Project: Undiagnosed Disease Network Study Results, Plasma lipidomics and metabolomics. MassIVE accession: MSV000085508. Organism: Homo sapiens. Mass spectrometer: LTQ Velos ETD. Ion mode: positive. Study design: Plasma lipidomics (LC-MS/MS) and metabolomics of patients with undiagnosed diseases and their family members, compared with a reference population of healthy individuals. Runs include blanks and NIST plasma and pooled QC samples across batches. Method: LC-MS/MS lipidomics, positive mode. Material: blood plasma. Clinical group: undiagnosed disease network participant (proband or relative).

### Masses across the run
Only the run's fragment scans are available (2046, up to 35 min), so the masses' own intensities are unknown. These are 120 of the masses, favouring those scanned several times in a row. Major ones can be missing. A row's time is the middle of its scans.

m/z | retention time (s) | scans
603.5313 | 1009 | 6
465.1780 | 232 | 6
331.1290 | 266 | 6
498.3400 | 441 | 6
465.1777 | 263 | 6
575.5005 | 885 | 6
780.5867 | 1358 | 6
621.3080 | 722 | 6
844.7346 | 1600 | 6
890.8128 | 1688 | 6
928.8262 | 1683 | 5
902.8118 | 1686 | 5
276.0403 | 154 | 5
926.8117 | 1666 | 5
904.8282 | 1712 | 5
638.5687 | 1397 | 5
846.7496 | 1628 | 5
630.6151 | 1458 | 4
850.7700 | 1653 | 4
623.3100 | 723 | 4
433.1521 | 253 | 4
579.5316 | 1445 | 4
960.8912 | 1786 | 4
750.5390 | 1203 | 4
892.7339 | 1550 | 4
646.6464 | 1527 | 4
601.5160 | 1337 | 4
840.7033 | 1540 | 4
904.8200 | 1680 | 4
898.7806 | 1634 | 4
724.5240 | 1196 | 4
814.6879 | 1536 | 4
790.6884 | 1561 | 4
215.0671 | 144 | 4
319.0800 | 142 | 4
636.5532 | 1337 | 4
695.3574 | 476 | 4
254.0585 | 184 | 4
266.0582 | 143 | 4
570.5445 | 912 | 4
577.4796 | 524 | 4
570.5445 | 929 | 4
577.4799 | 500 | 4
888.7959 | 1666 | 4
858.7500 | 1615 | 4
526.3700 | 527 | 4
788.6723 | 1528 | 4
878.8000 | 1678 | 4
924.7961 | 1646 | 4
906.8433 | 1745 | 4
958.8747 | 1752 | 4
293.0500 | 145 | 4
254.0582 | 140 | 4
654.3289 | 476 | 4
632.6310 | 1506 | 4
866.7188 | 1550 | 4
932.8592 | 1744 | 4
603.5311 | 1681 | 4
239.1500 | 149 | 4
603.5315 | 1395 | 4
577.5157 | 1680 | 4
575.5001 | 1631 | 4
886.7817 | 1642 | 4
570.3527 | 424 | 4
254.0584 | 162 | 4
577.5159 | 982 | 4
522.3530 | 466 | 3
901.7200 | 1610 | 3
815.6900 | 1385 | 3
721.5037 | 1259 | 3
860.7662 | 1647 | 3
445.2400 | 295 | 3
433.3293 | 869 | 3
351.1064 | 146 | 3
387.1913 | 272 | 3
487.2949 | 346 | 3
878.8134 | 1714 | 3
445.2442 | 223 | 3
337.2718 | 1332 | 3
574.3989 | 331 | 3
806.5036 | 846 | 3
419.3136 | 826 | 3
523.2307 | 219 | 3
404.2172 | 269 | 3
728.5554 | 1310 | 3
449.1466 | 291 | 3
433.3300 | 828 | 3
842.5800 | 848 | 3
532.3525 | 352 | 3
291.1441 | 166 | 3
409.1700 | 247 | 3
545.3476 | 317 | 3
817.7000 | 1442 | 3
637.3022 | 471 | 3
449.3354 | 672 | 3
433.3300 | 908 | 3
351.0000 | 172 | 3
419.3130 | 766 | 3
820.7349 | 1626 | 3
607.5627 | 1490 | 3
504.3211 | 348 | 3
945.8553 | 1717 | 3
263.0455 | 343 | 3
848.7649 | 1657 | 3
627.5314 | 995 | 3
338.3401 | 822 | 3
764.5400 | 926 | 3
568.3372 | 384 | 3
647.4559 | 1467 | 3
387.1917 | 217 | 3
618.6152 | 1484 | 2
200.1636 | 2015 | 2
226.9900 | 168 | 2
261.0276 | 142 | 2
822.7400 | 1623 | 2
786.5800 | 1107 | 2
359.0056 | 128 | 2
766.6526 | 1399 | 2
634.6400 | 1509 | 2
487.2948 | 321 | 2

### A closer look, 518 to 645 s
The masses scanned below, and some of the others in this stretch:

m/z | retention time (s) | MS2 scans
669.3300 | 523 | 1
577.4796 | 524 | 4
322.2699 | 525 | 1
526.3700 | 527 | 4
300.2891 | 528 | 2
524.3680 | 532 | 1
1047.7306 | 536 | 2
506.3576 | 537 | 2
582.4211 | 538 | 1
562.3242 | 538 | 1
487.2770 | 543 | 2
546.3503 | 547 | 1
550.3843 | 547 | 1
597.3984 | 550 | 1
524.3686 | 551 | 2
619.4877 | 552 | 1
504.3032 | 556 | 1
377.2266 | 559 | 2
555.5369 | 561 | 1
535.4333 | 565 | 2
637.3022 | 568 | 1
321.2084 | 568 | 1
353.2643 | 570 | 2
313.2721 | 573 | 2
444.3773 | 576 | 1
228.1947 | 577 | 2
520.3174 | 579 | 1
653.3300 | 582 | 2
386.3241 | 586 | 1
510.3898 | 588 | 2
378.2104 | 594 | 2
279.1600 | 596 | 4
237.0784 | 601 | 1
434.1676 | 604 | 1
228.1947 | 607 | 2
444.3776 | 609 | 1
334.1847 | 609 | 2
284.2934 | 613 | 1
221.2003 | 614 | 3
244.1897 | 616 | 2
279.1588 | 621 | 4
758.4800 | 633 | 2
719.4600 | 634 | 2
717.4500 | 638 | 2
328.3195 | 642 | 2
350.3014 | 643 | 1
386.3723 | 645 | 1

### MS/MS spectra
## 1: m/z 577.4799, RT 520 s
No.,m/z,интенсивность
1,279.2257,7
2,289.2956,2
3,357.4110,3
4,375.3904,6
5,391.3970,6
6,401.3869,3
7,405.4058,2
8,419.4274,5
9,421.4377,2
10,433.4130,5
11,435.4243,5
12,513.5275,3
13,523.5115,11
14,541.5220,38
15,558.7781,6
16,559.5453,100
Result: The ion is C36H65O5+. A better scan would help confirm this. Much of the strong signal is not assigned to this ion.

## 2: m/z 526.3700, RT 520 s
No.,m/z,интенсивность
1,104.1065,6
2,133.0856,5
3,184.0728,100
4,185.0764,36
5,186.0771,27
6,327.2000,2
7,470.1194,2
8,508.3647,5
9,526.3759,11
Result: Fragments with one fitting formula: 133.0856 C6H13O3+, 104.1065 C5H14NO+. No confident formula. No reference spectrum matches.

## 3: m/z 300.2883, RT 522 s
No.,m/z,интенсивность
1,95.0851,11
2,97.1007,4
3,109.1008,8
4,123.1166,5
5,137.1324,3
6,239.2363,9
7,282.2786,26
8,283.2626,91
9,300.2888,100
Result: Likely Palmitoylethanolamide, CCCCCCCCCCCCCCCC(=O)NCCO or a close isomer (C18H37NO2, [M+H]+). Likely class: Organonitrogen compounds.
Peak formulas, by exact mass: 95.0851 = C7H11+; 97.1007 = C7H13+; 109.1008 = C8H13+; 123.1166 = C9H15+; 239.2363 = C16H31O+ loss of C2H7NO; 282.2786 = C18H36NO+ loss of H2O; 283.2626 = C18H35O2+ loss of NH3; 300.2888 = C18H38NO2+ (precursor)

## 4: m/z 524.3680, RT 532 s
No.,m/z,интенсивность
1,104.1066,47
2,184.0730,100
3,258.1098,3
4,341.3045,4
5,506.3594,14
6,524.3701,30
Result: Fragments are those of a lysophosphatidylcholine. Mass fits LPC 18:0, C26H54NO7P, as [M+H]+.
Peak formulas, by exact mass: 104.1066 = C5H14NO+; 184.0730 = C5H15NO4P+; 506.3594 = C26H53NO6P+ loss of H2O; 524.3701 = C26H55NO7P+ (precursor)

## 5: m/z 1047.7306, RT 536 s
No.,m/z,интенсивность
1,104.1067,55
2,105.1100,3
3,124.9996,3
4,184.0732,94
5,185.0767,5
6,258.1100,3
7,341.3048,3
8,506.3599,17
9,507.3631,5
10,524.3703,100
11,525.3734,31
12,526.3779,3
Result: Elutes with scan 4, and the two masses fit one molecule, C26H54NO7P, as [M+H]+ there and [2M+H]+ here. So this ion is probably C52H109N2O14P2+.
Peak formulas, by exact mass: 104.1067 = C5H14NO+; 184.0732 = C5H15NO4P+; 506.3599 = C26H53NO6P+

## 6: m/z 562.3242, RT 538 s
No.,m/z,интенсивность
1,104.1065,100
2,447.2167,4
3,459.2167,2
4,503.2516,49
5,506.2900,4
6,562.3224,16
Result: Tentatively the lipid LPC 18:0 (C26H54NO7P, [M+K]+).
Peak formulas, by exact mass: 104.1065 = C5H14NO+; 503.2516 = C23H45KO7P+ loss of C3H9N; 562.3224 = C26H54KNO7P+ (precursor)

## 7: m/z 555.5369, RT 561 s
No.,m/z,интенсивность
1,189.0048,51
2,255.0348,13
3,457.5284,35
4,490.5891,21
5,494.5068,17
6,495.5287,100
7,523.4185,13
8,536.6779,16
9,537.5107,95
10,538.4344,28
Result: Likely inorganic or metal-containing ion.

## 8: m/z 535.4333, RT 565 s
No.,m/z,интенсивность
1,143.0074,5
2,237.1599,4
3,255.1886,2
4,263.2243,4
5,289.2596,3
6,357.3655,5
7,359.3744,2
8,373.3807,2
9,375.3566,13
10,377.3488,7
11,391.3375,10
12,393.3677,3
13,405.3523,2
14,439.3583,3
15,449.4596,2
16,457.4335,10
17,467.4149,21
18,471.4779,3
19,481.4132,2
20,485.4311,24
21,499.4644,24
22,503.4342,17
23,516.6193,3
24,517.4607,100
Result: Best ion formula, uncertain: C33H59O5+. A better scan would help confirm this. Much of the strong signal is not assigned to this ion.

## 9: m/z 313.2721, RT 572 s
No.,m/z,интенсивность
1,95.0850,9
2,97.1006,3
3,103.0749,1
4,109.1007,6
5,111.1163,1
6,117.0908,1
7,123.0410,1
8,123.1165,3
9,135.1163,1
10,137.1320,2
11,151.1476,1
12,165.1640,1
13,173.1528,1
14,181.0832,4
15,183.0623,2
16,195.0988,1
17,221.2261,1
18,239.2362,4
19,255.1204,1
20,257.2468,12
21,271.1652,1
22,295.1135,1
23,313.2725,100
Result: Probably MG 16:0, C19H38O4, as [M+H-H2O]+.
Peak formulas, by exact mass: 95.0850 = C7H11+; 97.1006 = C7H13+; 103.0749 = C5H11O2+; 109.1007 = C8H13+; 111.1163 = C8H15+; 117.0908 = C6H13O2+ loss of C13H24O; 123.1165 = C9H15+ loss of C10H22O3; 135.1163 = C10H15+; 137.1320 = C10H17+ loss of C9H20O3; 151.1476 = C11H19+ loss of C8H18O3; 165.1640 = C12H21+ loss of C7H16O3; 173.1528 = C10H21O2+ loss of C9H16O; 221.2261 = C16H29+ loss of C3H8O3; 239.2362 = C16H31O+ loss of C3H6O2; 257.2468 = C16H33O2+ loss of C3H4O; 313.2725 = C19H37O3+ (precursor)

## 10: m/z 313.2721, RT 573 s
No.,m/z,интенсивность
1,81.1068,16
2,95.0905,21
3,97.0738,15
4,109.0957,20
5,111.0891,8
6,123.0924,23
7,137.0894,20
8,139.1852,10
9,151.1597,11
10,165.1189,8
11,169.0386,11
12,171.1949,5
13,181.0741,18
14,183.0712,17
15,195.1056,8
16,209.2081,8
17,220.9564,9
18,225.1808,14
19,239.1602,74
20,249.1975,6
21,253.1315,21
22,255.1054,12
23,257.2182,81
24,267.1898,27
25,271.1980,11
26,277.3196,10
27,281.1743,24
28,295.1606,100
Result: The ion is C19H37O3+. A better scan would help confirm this. Much of the strong signal is not assigned to this ion.

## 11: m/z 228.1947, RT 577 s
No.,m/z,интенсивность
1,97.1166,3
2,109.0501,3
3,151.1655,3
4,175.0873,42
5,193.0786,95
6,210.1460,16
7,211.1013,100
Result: Best ion formula, uncertain: C13H26NO2+. A better scan would help confirm this. Much of the strong signal is not assigned to this ion.

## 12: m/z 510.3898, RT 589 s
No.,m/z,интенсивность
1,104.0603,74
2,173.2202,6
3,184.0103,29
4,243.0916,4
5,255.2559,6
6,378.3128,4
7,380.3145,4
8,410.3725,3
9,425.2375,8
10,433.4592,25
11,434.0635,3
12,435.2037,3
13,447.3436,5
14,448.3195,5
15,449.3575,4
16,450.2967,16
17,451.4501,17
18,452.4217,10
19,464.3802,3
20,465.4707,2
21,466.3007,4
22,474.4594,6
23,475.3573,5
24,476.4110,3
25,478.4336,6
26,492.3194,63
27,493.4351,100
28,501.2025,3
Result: Best ion formula, uncertain: C26H57NO6P+. A better scan would help confirm this. Much of the strong signal is not assigned to this ion.

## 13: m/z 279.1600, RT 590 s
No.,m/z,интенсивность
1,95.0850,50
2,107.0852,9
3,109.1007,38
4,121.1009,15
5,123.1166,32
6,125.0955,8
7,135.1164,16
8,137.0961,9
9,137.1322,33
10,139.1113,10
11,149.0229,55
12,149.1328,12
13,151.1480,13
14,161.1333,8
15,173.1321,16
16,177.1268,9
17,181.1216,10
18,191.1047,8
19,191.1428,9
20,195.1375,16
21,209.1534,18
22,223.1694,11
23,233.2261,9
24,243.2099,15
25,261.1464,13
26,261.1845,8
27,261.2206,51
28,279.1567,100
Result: Fragments with one fitting formula: 173.1321 C13H17+, 151.1480 C11H19+, 139.1113 C9H15O+, 137.1322 C10H17+, 137.0961 C9H13O+, 135.1164 C10H15+, 125.0955 C8H13O+, 123.1166 C9H15+, 121.1009 C9H13+, 109.1007 C8H13+, 107.0852 C8H11+, 95.0850 C7H11+. No confident formula. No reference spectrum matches.

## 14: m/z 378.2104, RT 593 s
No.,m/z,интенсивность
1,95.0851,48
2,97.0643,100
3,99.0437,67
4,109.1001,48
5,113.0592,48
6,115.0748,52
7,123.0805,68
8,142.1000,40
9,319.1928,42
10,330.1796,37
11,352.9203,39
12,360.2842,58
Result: Best ion formula, uncertain: C17H32NO8+. A better scan would help confirm this.
Peak formulas, by exact mass: 95.0851 = C7H11+; 97.0643 = C6H9O+; 99.0437 = C5H7O2+; 109.1001 = C8H13+; 113.0592 = C6H9O2+; 115.0748 = C6H11O2+; 123.0805 = C8H11O+

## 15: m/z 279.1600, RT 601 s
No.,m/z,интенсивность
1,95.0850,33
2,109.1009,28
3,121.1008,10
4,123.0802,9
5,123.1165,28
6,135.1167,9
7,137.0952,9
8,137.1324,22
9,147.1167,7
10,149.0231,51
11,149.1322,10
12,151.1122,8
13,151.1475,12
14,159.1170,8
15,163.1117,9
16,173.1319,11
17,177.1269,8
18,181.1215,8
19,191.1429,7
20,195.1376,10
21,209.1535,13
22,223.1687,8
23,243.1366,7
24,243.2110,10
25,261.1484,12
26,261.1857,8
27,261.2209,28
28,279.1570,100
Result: Fragments with one fitting formula: 173.1319 C13H17+, 163.1117 C11H15O+, 151.1475 C11H19+, 149.1322 C11H17+, 147.1167 C11H15+, 137.1324 C10H17+, 135.1167 C10H15+, 123.1165 C9H15+, 123.0802 C8H11O+, 121.1008 C9H13+, 109.1009 C8H13+, 95.0850 C7H11+. No confident formula. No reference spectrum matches.

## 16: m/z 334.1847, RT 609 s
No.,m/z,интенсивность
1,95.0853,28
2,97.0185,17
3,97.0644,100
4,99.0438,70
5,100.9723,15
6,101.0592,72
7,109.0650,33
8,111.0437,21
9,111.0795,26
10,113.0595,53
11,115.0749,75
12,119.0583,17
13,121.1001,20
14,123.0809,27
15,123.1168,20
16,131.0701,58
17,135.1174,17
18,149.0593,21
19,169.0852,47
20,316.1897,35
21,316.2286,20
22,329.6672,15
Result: Best ion formula, uncertain: C15H28NO7+. This spectrum alone may not be enough to confirm it.
Peak formulas, by exact mass: 95.0853 = C7H11+; 97.0644 = C6H9O+; 99.0438 = C5H7O2+; 101.0592 = C5H9O2+; 109.0650 = C7H9O+; 111.0437 = C6H7O2+; 111.0795 = C7H11O+; 113.0595 = C6H9O2+; 115.0749 = C6H11O2+; 121.1001 = C9H13+; 123.0809 = C8H11O+; 123.1168 = C9H15+; 131.0701 = C6H11O3+; 135.1174 = C10H15+ loss of C5H13NO7; 149.0593 = C9H9O2+; 169.0852 = C9H13O3+ loss of C6H15NO4

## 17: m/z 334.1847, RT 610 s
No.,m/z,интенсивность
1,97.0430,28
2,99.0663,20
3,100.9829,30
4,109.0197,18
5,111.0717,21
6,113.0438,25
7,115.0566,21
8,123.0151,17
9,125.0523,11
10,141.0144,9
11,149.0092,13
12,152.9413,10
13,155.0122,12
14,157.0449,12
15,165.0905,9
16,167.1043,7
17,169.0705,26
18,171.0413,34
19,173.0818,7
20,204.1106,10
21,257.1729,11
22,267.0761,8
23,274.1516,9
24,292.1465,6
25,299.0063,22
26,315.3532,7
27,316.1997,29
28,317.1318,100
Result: Fragments with one fitting formula: 165.0905 C10H13O2+, 99.0663 C3H7N4+. No confident formula. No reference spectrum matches.

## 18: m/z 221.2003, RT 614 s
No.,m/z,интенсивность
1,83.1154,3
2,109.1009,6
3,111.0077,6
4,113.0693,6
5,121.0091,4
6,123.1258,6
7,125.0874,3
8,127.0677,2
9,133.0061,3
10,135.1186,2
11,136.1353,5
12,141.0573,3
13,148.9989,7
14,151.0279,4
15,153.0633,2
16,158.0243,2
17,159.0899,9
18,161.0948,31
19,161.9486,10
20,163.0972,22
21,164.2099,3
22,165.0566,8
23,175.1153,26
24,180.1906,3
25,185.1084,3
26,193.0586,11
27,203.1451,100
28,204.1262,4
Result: Fragments with one fitting formula: 109.1009 C8H13+. No confident formula. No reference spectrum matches.

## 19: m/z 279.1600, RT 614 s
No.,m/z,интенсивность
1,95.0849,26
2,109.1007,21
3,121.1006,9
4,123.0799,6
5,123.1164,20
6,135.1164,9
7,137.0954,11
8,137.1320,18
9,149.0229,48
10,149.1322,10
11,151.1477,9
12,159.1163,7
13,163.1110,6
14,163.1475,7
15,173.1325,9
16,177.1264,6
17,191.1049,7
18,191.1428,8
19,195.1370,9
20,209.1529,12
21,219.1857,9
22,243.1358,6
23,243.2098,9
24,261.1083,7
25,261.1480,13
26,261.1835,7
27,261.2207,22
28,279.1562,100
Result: Fragments with one fitting formula: 173.1325 C13H17+, 163.1475 C12H19+, 163.1110 C11H15O+, 159.1163 C12H15+, 151.1477 C11H19+, 149.1322 C11H17+, 137.1320 C10H17+, 137.0954 C9H13O+, 135.1164 C10H15+, 123.1164 C9H15+, 123.0799 C8H11O+, 121.1006 C9H13+, 109.1007 C8H13+, 95.0849 C7H11+. No confident formula. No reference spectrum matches.

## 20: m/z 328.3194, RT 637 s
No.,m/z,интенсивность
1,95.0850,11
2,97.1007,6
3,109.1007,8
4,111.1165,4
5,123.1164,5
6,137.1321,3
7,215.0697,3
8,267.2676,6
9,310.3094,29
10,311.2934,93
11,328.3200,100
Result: Likely NAE 18:0, CCCCCCCCCCCCCCCCCC(=O)NCCO or a close isomer (C20H41NO2, [M+H]+).
Peak formulas, by exact mass: 95.0850 = C7H11+; 97.1007 = C7H13+; 109.1007 = C8H13+; 123.1164 = C9H15+; 267.2676 = C18H35O+ loss of C2H7NO; 310.3094 = C20H40NO+ loss of H2O; 311.2934 = C20H39O2+ loss of NH3; 328.3200 = C20H42NO2+ (precursor)

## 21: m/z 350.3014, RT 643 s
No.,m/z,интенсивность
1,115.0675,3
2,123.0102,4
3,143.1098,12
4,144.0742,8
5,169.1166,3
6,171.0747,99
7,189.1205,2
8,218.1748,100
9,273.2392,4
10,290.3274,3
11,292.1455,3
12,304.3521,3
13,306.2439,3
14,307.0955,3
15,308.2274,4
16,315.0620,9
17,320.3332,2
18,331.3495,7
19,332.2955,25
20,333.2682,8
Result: Comes out with scan 20, and together they fit one molecule, C20H41NO2, as [M+H]+ there and [M+Na]+ here. The ion is then C20H41NNaO2+.

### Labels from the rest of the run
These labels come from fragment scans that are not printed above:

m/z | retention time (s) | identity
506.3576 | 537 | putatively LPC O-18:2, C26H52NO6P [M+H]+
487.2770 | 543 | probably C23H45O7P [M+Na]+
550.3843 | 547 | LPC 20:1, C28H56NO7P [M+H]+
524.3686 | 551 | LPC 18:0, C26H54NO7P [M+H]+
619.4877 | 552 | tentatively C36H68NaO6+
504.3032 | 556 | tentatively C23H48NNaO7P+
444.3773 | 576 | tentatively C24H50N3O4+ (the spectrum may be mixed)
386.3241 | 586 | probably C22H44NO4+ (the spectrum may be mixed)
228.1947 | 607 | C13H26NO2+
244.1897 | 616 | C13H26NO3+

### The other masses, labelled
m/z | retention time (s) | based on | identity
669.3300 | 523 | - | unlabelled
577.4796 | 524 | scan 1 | probably C36H65O5+ (the spectrum may be mixed)
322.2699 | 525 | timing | probably [M+Na]+ of the molecule that gives 300.2891 (likely Palmitoylethanolamide or an isomer)
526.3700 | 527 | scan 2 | unlabelled
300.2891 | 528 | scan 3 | likely Palmitoylethanolamide or an isomer, C18H37NO2 [M+H]+
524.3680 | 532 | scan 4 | LPC 18:0, C26H54NO7P [M+H]+
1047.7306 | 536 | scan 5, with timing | probably [2M+H]+ of the molecule that gives 524.3680 (LPC 18:0)
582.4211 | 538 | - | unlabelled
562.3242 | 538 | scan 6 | tentatively LPC 18:0, C26H54NO7P [M+K]+
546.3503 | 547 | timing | probably [M+Na]+ of the molecule that gives 524.3686 (LPC 18:0)
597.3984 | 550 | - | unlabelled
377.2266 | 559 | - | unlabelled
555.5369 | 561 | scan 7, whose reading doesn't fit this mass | unlabelled
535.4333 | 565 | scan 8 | tentatively C33H59O5+ (the spectrum may be mixed)
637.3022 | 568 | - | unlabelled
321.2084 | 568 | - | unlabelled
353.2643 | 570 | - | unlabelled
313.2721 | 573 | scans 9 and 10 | likely MG 16:0, C19H38O4 [M+H-H2O]+
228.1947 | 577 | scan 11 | tentatively C13H26NO2+ (the spectrum may be mixed)
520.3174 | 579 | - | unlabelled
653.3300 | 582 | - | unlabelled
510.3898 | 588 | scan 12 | tentatively C26H57NO6P+ (the spectrum may be mixed)
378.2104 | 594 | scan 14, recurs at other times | tentatively C17H32NO8+ (perhaps background, or a peak's tail)
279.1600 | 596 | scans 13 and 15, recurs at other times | unlabelled (perhaps background, or a peak's tail)
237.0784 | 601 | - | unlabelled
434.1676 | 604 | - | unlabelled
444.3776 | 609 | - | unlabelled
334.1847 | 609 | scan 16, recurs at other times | tentatively C15H28NO7+ (perhaps background, or a peak's tail)
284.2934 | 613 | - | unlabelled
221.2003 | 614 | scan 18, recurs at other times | unlabelled (perhaps background, or a peak's tail)
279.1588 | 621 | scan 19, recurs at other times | unlabelled (perhaps background, or a peak's tail)
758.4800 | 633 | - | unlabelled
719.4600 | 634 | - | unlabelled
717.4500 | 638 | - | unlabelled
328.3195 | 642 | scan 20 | likely NAE 18:0 or an isomer, C20H41NO2 [M+H]+
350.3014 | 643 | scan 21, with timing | probably [M+Na]+ of the molecule that gives 328.3195 (likely NAE 18:0 or an isomer)
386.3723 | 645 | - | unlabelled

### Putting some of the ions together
- At 528 s, 2 masses probably come from one molecule, likely Palmitoylethanolamide or an isomer (C18H37NO2): 300.2891 [M+H]+ and 322.2699 [M+Na]+.
- At 532 s, 2 masses probably come from one molecule, LPC 18:0 (C26H54NO7P): 524.3680 [M+H]+ and 1047.7306 [2M+H]+.
- At 551 s, 2 masses probably come from one molecule, LPC 18:0 (C26H54NO7P): 524.3686 [M+H]+ and 546.3503 [M+Na]+.
- At 642 s, 2 masses probably come from one molecule, likely NAE 18:0 or an isomer (C20H41NO2): 328.3195 [M+H]+ and 350.3014 [M+Na]+.